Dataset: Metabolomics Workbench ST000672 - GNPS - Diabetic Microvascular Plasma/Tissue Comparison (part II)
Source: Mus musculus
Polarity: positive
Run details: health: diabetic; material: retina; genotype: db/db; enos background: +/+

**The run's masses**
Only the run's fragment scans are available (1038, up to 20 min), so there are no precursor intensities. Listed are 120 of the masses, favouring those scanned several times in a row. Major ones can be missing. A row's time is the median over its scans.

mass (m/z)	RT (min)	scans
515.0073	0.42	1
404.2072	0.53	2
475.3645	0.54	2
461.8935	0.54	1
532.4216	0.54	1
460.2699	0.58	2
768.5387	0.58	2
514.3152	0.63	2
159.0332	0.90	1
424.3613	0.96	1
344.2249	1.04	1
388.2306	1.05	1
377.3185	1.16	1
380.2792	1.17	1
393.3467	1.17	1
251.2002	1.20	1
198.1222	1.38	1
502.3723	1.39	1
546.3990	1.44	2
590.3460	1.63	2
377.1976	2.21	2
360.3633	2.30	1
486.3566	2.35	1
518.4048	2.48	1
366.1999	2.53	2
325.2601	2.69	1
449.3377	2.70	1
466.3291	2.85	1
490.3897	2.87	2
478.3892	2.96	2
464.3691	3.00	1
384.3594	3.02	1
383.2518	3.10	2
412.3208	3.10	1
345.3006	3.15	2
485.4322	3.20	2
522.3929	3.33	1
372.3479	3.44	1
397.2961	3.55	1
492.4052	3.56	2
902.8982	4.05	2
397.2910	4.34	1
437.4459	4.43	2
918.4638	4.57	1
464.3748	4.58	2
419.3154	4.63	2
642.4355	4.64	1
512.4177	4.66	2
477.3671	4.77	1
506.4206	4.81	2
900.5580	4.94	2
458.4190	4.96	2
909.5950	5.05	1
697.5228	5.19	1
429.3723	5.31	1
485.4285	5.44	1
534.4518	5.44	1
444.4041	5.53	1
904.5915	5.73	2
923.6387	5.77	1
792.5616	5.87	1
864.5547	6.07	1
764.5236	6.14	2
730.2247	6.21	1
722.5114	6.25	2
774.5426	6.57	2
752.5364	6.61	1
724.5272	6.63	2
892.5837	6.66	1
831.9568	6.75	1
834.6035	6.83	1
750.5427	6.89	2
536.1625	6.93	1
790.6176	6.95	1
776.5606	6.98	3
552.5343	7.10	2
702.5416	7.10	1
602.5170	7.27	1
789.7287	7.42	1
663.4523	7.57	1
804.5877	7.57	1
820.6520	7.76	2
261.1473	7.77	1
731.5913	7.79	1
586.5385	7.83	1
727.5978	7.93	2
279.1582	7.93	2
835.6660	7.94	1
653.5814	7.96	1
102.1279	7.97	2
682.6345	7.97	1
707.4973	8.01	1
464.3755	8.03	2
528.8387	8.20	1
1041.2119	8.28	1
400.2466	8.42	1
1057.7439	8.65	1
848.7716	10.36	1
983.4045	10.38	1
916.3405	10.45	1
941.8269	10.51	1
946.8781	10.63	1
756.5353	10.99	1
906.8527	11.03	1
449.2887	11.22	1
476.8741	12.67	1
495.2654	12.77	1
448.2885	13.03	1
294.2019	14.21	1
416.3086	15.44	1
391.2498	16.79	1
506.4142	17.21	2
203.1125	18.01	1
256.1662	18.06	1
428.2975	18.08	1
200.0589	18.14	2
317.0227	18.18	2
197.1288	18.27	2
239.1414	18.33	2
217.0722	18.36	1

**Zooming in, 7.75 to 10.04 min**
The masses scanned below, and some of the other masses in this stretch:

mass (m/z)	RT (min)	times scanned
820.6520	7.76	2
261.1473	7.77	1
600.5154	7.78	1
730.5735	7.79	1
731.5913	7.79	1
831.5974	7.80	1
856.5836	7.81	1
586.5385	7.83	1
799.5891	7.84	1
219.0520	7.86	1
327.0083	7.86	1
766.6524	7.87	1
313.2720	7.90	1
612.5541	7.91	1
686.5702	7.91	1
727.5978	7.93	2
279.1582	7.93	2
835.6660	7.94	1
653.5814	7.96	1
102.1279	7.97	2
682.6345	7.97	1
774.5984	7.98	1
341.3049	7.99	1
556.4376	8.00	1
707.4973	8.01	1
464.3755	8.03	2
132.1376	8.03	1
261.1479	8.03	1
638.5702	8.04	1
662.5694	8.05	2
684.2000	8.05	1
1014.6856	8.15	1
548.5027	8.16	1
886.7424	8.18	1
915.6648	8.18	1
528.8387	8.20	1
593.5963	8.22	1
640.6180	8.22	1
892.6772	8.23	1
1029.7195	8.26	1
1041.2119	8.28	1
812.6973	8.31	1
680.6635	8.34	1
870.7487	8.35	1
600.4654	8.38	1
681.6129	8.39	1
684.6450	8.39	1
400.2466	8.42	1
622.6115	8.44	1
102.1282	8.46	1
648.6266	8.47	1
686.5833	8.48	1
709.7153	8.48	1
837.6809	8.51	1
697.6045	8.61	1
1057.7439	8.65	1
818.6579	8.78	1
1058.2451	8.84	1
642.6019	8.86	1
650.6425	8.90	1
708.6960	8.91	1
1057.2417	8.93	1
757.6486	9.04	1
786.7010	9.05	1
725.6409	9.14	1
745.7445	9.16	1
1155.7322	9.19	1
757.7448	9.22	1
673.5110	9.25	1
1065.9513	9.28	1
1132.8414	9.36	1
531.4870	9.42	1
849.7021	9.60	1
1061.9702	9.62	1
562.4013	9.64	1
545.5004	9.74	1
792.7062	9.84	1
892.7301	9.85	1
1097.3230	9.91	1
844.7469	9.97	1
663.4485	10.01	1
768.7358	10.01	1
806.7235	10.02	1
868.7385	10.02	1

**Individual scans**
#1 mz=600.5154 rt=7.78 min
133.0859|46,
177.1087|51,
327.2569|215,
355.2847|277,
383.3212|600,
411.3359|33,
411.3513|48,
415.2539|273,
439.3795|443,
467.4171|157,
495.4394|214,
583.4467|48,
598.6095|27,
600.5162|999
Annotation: Composition C35H70NO6+; not identified further. A better scan would help confirm this. (p = 0.96).
Peaks: 355.2847 C21H39O4+; 439.3795 C27H51O4+; 495.4394 C31H59O4+; 600.5162 C35H70NO6+ (precursor)

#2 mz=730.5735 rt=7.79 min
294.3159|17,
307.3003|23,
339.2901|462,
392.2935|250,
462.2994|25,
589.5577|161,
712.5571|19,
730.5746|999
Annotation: Composition C41H81NO7P+; not identified further. (p = 1.00).
Peaks: 307.3003 C21H39O+; 339.2901 C21H39O3+; 462.2994 C23H45NO6P+; 589.5577 C39H73O3+; 730.5746 C41H81NO7P+ (precursor)

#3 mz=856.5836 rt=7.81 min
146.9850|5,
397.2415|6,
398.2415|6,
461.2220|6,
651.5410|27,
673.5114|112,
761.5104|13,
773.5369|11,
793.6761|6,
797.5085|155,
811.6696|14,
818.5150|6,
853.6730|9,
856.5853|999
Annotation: Ion C48H84NNaO8P+, likely [M+Na]+ of C48H84NO8P; structure open. (p = 0.86). Likely class: Glycerophospholipids.
Peaks: 797.5085 C45H75NaO8P+ loss of C3H9N; 856.5853 C48H84NNaO8P+ (precursor)

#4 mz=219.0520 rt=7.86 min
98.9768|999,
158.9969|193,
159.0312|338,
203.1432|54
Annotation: Reads as metal adduct ion. (p = 0.60)

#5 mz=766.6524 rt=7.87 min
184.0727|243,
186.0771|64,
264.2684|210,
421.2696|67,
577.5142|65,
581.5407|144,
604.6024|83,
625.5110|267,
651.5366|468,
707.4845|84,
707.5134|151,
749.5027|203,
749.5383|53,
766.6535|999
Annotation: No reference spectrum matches. No confident formula. Mass differences fit C6H10O5 to 604.6024.

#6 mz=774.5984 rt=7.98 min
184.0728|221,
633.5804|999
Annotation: Composition C43H85NO8P+; not identified further. (p = 0.93).
Peaks: 184.0728 C5H15NO4P+; 633.5804 C41H77O4+

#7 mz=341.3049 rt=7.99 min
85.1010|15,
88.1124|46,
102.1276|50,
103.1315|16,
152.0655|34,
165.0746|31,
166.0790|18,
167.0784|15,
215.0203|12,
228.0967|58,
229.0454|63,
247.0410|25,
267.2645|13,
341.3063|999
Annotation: Ion formula probably C21H41O3+. A better scan would help confirm this.

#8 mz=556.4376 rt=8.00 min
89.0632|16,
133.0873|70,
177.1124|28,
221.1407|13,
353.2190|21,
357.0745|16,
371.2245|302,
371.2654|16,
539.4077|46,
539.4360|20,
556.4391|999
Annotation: [M+NH4]+ of C28H58O9; a weak lead is Octaethylene glycol monododecyl ether, CCCCCCCCCCCCOCCOCCOCCOCCOCCOCCOCCOCCO or something close to it. (p = 0.51). Likely class: Organooxygen compounds.
Candidates for C28H58O9 [M+NH4]+, with the chance of each: Octaethylene glycol monododecyl ether, CCCCCCCCCCCCOCCOCCOCCOCCOCCOCCOCCOCCO: 41%; other: 59%
Peaks: 133.0873 C6H13O3+; 177.1124 C8H17O4+; 371.2245 C16H35O9+; 556.4391 C28H62NO9+ (precursor)

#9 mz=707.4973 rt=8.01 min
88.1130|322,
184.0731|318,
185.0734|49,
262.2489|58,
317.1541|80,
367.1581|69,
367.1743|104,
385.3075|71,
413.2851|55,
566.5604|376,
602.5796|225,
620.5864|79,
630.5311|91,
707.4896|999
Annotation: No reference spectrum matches. No confident formula. Small ions: 88.1130 C5H14N+.

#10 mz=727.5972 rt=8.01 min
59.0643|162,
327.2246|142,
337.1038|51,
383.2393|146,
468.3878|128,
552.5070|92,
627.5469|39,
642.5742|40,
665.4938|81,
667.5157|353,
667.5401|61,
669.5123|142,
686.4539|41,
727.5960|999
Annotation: Ion formula probably C45H79N2O5+. This ion alone may not settle the call. (p = 0.67).
Peaks: 383.2393 C28H31O+; 468.3878 C31H50NO2+; 627.5469 C40H71N2O3+; 667.5401 C42H71N2O4+ loss of C3H8O; 727.5960 C45H79N2O5+ (precursor)

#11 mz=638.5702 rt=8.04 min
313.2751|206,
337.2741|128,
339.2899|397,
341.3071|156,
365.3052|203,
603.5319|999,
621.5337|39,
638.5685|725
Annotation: Fragments are those of a diacylglycerol. Mass fits DG 36:2, C39H72O5, as [M+NH4]+. Sum composition; the individual chains are not resolved.
Peaks: 313.2751 C19H37O3+; 337.2741 C21H37O3+; 339.2899 C21H39O3+; 341.3071 C21H41O3+; 365.3052 C23H41O3+; 603.5319 C39H71O4+ loss of H2O + NH3; 638.5685 C39H76NO5+ (precursor)

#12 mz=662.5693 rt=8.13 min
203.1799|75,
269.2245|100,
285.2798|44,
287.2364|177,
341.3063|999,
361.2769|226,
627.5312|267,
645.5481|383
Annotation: Composition C41H76NO5+; not identified further. (p = 1.00). Likely class: Glycerolipids.
Peaks: 203.1799 C15H23+; 269.2245 C20H29+; 285.2798 C18H37O2+; 287.2364 C20H31O+; 341.3063 C21H41O3+; 627.5312 C41H71O4+ loss of H2O + NH3; 645.5481 C41H73O5+ loss of NH3

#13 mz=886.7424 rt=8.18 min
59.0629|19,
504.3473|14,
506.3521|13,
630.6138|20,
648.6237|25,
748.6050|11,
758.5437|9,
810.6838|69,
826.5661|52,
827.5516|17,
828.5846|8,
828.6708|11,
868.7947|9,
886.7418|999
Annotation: Ion formula probably C50H100N3O9+. This ion alone may not settle the call. (p = 0.62).
Peaks: 648.6237 C42H82NO3+; 748.6050 C40H82N3O9+; 810.6838 C48H92NO8+ loss of C2H8N2O; 828.6708 C46H90N3O9+ loss of C4H10; 886.7418 C50H100N3O9+ (precursor)

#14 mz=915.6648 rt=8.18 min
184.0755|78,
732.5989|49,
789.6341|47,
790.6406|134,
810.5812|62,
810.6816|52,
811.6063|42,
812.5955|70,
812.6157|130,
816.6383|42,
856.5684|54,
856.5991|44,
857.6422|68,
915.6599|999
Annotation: Ion formula probably C51H93N2NaO8P+. This ion alone may not settle the call. (p = 0.67).
Peaks: 184.0755 C12H10NO+; 857.6422 C50H91NaO7P+ loss of CH2N2O; 915.6599 C51H93N2NaO8P+ (precursor)

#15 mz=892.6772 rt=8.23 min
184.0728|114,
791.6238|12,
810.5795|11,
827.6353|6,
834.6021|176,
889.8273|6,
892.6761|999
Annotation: Level 3: PC 44:5 | C52H94NO8P | [M+H]+.
Peaks: 184.0728 C5H15NO4P+; 834.6021 C48H85NO8P+ loss of C4H10; 892.6761 C52H95NO8P+ (precursor)

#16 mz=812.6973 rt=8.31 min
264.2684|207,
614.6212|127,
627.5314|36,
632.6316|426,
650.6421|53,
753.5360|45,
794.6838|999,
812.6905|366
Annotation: Composition C48H94NO8+; not identified further. (p = 1.00). Likely class: Sphingolipids.
Peaks: 264.2684 C18H34N+; 614.6212 C42H80NO+; 632.6316 C42H82NO2+; 650.6421 C42H84NO3+; 794.6838 C48H92NO7+ loss of H2O; 812.6905 C48H94NO8+ (precursor)

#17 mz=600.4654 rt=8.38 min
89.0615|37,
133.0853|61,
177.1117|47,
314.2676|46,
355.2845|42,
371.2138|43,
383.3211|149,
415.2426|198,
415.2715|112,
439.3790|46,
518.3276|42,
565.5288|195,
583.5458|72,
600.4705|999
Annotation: Composition C30H66NO10+; not identified further. A better scan would help confirm this.

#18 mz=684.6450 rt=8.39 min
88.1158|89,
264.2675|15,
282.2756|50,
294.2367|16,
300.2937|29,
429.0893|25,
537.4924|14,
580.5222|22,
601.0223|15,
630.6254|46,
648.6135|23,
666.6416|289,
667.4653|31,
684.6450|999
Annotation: A weak lead: Cer 42:0;O4, C42H85NO5, [M+H]+. A better scan would help confirm this. (p = 0.51).
Peaks: 264.2675 C18H34N+; 666.6416 C42H84NO4+ loss of H2O; 684.6450 C42H86NO5+ (precursor)

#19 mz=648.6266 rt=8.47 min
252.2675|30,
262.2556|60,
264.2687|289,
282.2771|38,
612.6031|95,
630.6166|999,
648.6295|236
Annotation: Elutes with scan 18, and the two masses fit one molecule, C42H85NO5, as [M+H]+ there and [M+H-2H2O]+ here. The ion is then C42H82NO3+.
Peaks: 262.2556 C18H32N+; 264.2687 C18H34N+; 612.6031 C42H78NO+ loss of 2 H2O; 630.6166 C42H80NO2+ loss of H2O; 648.6295 C42H82NO3+ (precursor)

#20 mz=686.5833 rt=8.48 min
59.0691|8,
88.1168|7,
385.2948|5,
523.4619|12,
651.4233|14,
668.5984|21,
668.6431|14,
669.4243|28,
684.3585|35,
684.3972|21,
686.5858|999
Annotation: Composition C42H81KNO3+; not identified further. This ion alone may not settle the call.

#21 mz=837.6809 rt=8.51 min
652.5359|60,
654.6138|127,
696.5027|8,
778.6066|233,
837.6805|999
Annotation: Ion C47H95N2NaO6P+, likely [M+Na]+ of C47H95N2O6P; structure open. (p = 0.91).
Peaks: 778.6066 C44H86NNaO6P+ loss of C3H9N; 837.6805 C47H95N2NaO6P+ (precursor)

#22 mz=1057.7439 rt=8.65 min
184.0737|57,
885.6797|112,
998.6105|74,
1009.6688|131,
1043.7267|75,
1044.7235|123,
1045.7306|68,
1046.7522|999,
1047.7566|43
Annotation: Ion formula probably C62H103N2NaO8P+. This ion alone may not settle the call.

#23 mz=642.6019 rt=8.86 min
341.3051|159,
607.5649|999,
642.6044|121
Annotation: Ion formula probably C39H80NO5+.
Peaks: 341.3051 C21H41O3+; 607.5649 C39H75O4+ loss of H2O + NH3; 642.6044 C39H80NO5+ (precursor)

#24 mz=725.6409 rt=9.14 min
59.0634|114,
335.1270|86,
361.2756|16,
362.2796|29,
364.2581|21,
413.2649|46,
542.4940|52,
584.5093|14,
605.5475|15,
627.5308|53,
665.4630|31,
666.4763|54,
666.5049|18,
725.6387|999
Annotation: Composition C43H85N2O6+; not identified further. This ion alone may not settle the call.

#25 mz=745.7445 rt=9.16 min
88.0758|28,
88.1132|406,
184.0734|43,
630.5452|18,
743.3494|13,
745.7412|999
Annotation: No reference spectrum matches. No confident formula. Small ions: 88.1132 C5H14N+, 88.0758 C4H10NO+.

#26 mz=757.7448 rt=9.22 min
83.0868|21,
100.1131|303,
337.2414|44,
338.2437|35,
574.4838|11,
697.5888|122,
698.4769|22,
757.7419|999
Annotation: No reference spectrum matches. No confident formula. Small ions: 100.1131 C6H14N+, 83.0868 C6H11+.

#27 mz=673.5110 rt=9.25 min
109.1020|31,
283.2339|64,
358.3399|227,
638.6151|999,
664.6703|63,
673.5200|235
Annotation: Reads as inorganic or metal-containing ion. (p = 0.80)

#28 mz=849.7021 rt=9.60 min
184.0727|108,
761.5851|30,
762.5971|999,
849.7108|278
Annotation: Composition C47H98N2O8P+; not identified further. (p = 0.96).
Peaks: 184.0727 C5H15NO4P+; 762.5971 C42H85NO8P+ loss of C5H13N; 849.7108 C47H98N2O8P+ (precursor)

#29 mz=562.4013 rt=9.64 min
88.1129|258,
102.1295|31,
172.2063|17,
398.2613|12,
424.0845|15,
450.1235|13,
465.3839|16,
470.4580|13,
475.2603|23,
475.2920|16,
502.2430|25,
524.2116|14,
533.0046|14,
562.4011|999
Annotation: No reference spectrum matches. No confident formula. Small ions: 172.2063 C11H26N+, 88.1129 C5H14N+.

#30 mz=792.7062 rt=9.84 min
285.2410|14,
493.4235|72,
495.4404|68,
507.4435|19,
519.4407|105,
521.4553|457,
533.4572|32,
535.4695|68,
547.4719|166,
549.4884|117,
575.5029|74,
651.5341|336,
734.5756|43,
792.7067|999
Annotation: Level 3: TG 46:2 | C49H90O6 | [M+NH4]+. Only the total of carbons and double bonds is known.
Peaks: 493.4235 C31H57O4+; 495.4404 C31H59O4+; 507.4435 C32H59O4+; 519.4407 C33H59O4+; 521.4553 C33H61O4+; 533.4572 C34H61O4+; 535.4695 C34H63O4+; 547.4719 C35H63O4+; 549.4884 C35H65O4+; 575.5029 C37H67O4+; 792.7067 C49H94NO6+ (precursor)

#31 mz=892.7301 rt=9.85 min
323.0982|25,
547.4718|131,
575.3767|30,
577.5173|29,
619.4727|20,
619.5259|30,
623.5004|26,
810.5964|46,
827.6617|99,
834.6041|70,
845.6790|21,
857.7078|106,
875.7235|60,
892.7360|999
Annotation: Ion C57H98NO6+, likely [M+NH4]+ of C57H94O6; structure open. (p = 0.84).
Peaks: 547.4718 C35H63O4+; 577.5173 C37H69O4+; 619.4727 C41H63O4+; 619.5259 C39H71O5+; 623.5004 C41H67O4+; 857.7078 C57H93O5+ loss of H2O + NH3; 892.7360 C57H98NO6+ (precursor)

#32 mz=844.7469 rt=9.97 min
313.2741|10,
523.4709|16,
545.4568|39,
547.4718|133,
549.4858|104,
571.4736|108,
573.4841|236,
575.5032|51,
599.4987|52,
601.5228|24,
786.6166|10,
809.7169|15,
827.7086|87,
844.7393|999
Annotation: Ion C53H98NO6+, likely [M+NH4]+ of C53H94O6; structure open. (p = 0.96). Likely class: Glycerolipids.
Peaks: 313.2741 C19H37O3+; 523.4709 C33H63O4+; 545.4568 C35H61O4+; 547.4718 C35H63O4+; 549.4858 C35H65O4+; 571.4736 C37H63O4+; 573.4841 C37H65O4+; 575.5032 C37H67O4+; 599.4987 C39H67O4+; 601.5228 C39H69O4+; 827.7086 C53H95O6+ loss of NH3; 844.7393 C53H98NO6+ (precursor)

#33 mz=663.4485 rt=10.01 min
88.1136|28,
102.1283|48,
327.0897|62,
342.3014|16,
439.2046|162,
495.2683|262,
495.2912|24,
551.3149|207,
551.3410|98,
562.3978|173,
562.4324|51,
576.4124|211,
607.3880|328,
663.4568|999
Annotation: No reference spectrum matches. No confident formula. Mass differences fit C4H8 to 607.3880. Small ions: 102.1283 C6H16N+, 88.1136 C5H14N+.

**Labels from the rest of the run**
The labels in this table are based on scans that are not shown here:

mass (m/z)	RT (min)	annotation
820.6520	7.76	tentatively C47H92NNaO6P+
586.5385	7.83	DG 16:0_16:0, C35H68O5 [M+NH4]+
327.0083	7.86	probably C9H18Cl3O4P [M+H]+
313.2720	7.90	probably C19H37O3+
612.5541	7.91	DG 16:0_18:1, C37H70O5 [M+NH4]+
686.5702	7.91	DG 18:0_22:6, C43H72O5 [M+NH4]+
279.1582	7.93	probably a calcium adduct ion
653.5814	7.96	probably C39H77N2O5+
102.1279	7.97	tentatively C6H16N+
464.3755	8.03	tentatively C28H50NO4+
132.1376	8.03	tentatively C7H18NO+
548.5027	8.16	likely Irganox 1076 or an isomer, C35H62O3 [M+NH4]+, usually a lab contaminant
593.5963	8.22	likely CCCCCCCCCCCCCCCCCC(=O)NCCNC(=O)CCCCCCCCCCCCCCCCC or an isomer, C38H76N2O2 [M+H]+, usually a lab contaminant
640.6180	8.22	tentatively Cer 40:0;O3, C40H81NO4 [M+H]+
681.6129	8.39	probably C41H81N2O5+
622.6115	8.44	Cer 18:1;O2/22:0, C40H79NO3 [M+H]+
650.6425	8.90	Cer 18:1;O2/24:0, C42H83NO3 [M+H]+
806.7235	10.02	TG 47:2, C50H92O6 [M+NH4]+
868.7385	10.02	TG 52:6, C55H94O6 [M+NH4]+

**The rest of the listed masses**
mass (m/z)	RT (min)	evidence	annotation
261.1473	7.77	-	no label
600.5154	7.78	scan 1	probably C35H70NO6+
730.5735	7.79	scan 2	C41H81NO7P+
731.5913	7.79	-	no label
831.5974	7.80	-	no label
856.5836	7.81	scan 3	probably C48H84NO8P [M+Na]+
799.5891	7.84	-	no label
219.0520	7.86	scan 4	probably a metal adduct ion
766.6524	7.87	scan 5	no label
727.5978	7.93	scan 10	tentatively C45H79N2O5+
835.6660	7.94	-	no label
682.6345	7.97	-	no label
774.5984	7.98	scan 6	C43H85NO8P+
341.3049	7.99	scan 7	tentatively C21H41O3+
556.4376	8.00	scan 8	tentatively Octaethylene glycol monododecyl ether or an isomer, C28H58O9 [M+NH4]+, usually a lab contaminant
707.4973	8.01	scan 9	no label
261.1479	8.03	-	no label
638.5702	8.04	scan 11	DG 36:2, C39H72O5 [M+NH4]+
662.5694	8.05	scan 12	C41H76NO5+
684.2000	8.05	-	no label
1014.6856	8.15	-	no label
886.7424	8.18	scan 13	tentatively C50H100N3O9+
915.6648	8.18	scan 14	tentatively C51H93N2NaO8P+
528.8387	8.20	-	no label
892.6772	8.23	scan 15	PC 44:5, C52H94NO8P [M+H]+
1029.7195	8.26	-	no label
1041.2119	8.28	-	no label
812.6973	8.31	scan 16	C48H94NO8+
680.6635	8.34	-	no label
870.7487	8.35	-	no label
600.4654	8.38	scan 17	probably C30H66NO10+
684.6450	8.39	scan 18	tentatively Cer 42:0;O4, C42H85NO5 [M+H]+
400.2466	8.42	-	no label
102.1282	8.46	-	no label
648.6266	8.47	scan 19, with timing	probably [M+H-2H2O]+ of the molecule that gives 684.6450 (tentatively Cer 42:0;O4)
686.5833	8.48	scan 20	probably C42H81KNO3+
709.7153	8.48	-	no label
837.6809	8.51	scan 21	probably C47H95N2O6P [M+Na]+
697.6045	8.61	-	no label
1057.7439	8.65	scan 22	tentatively C62H103N2NaO8P+
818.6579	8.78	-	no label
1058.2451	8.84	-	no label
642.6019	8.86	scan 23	tentatively C39H80NO5+
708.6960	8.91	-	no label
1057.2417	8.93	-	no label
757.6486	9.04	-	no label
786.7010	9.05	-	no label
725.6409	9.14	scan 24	probably C43H85N2O6+
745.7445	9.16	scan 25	no label
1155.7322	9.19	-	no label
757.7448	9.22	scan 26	no label
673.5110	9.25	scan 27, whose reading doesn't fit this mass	no label
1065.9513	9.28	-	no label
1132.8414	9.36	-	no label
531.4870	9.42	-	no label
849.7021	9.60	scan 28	C47H98N2O8P+
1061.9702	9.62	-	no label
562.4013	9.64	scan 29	no label
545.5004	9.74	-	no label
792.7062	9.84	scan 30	TG 46:2, C49H90O6 [M+NH4]+
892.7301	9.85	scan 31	probably C57H94O6 [M+NH4]+
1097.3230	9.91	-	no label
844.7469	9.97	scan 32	probably C53H94O6 [M+NH4]+
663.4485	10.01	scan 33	no label
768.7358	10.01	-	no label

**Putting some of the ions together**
- At 8.39 min, 2 masses probably come from one molecule, tentatively Cer 42:0;O4 (C42H85NO5): 684.6450 [M+H]+ and 648.6266 [M+H-2H2O]+.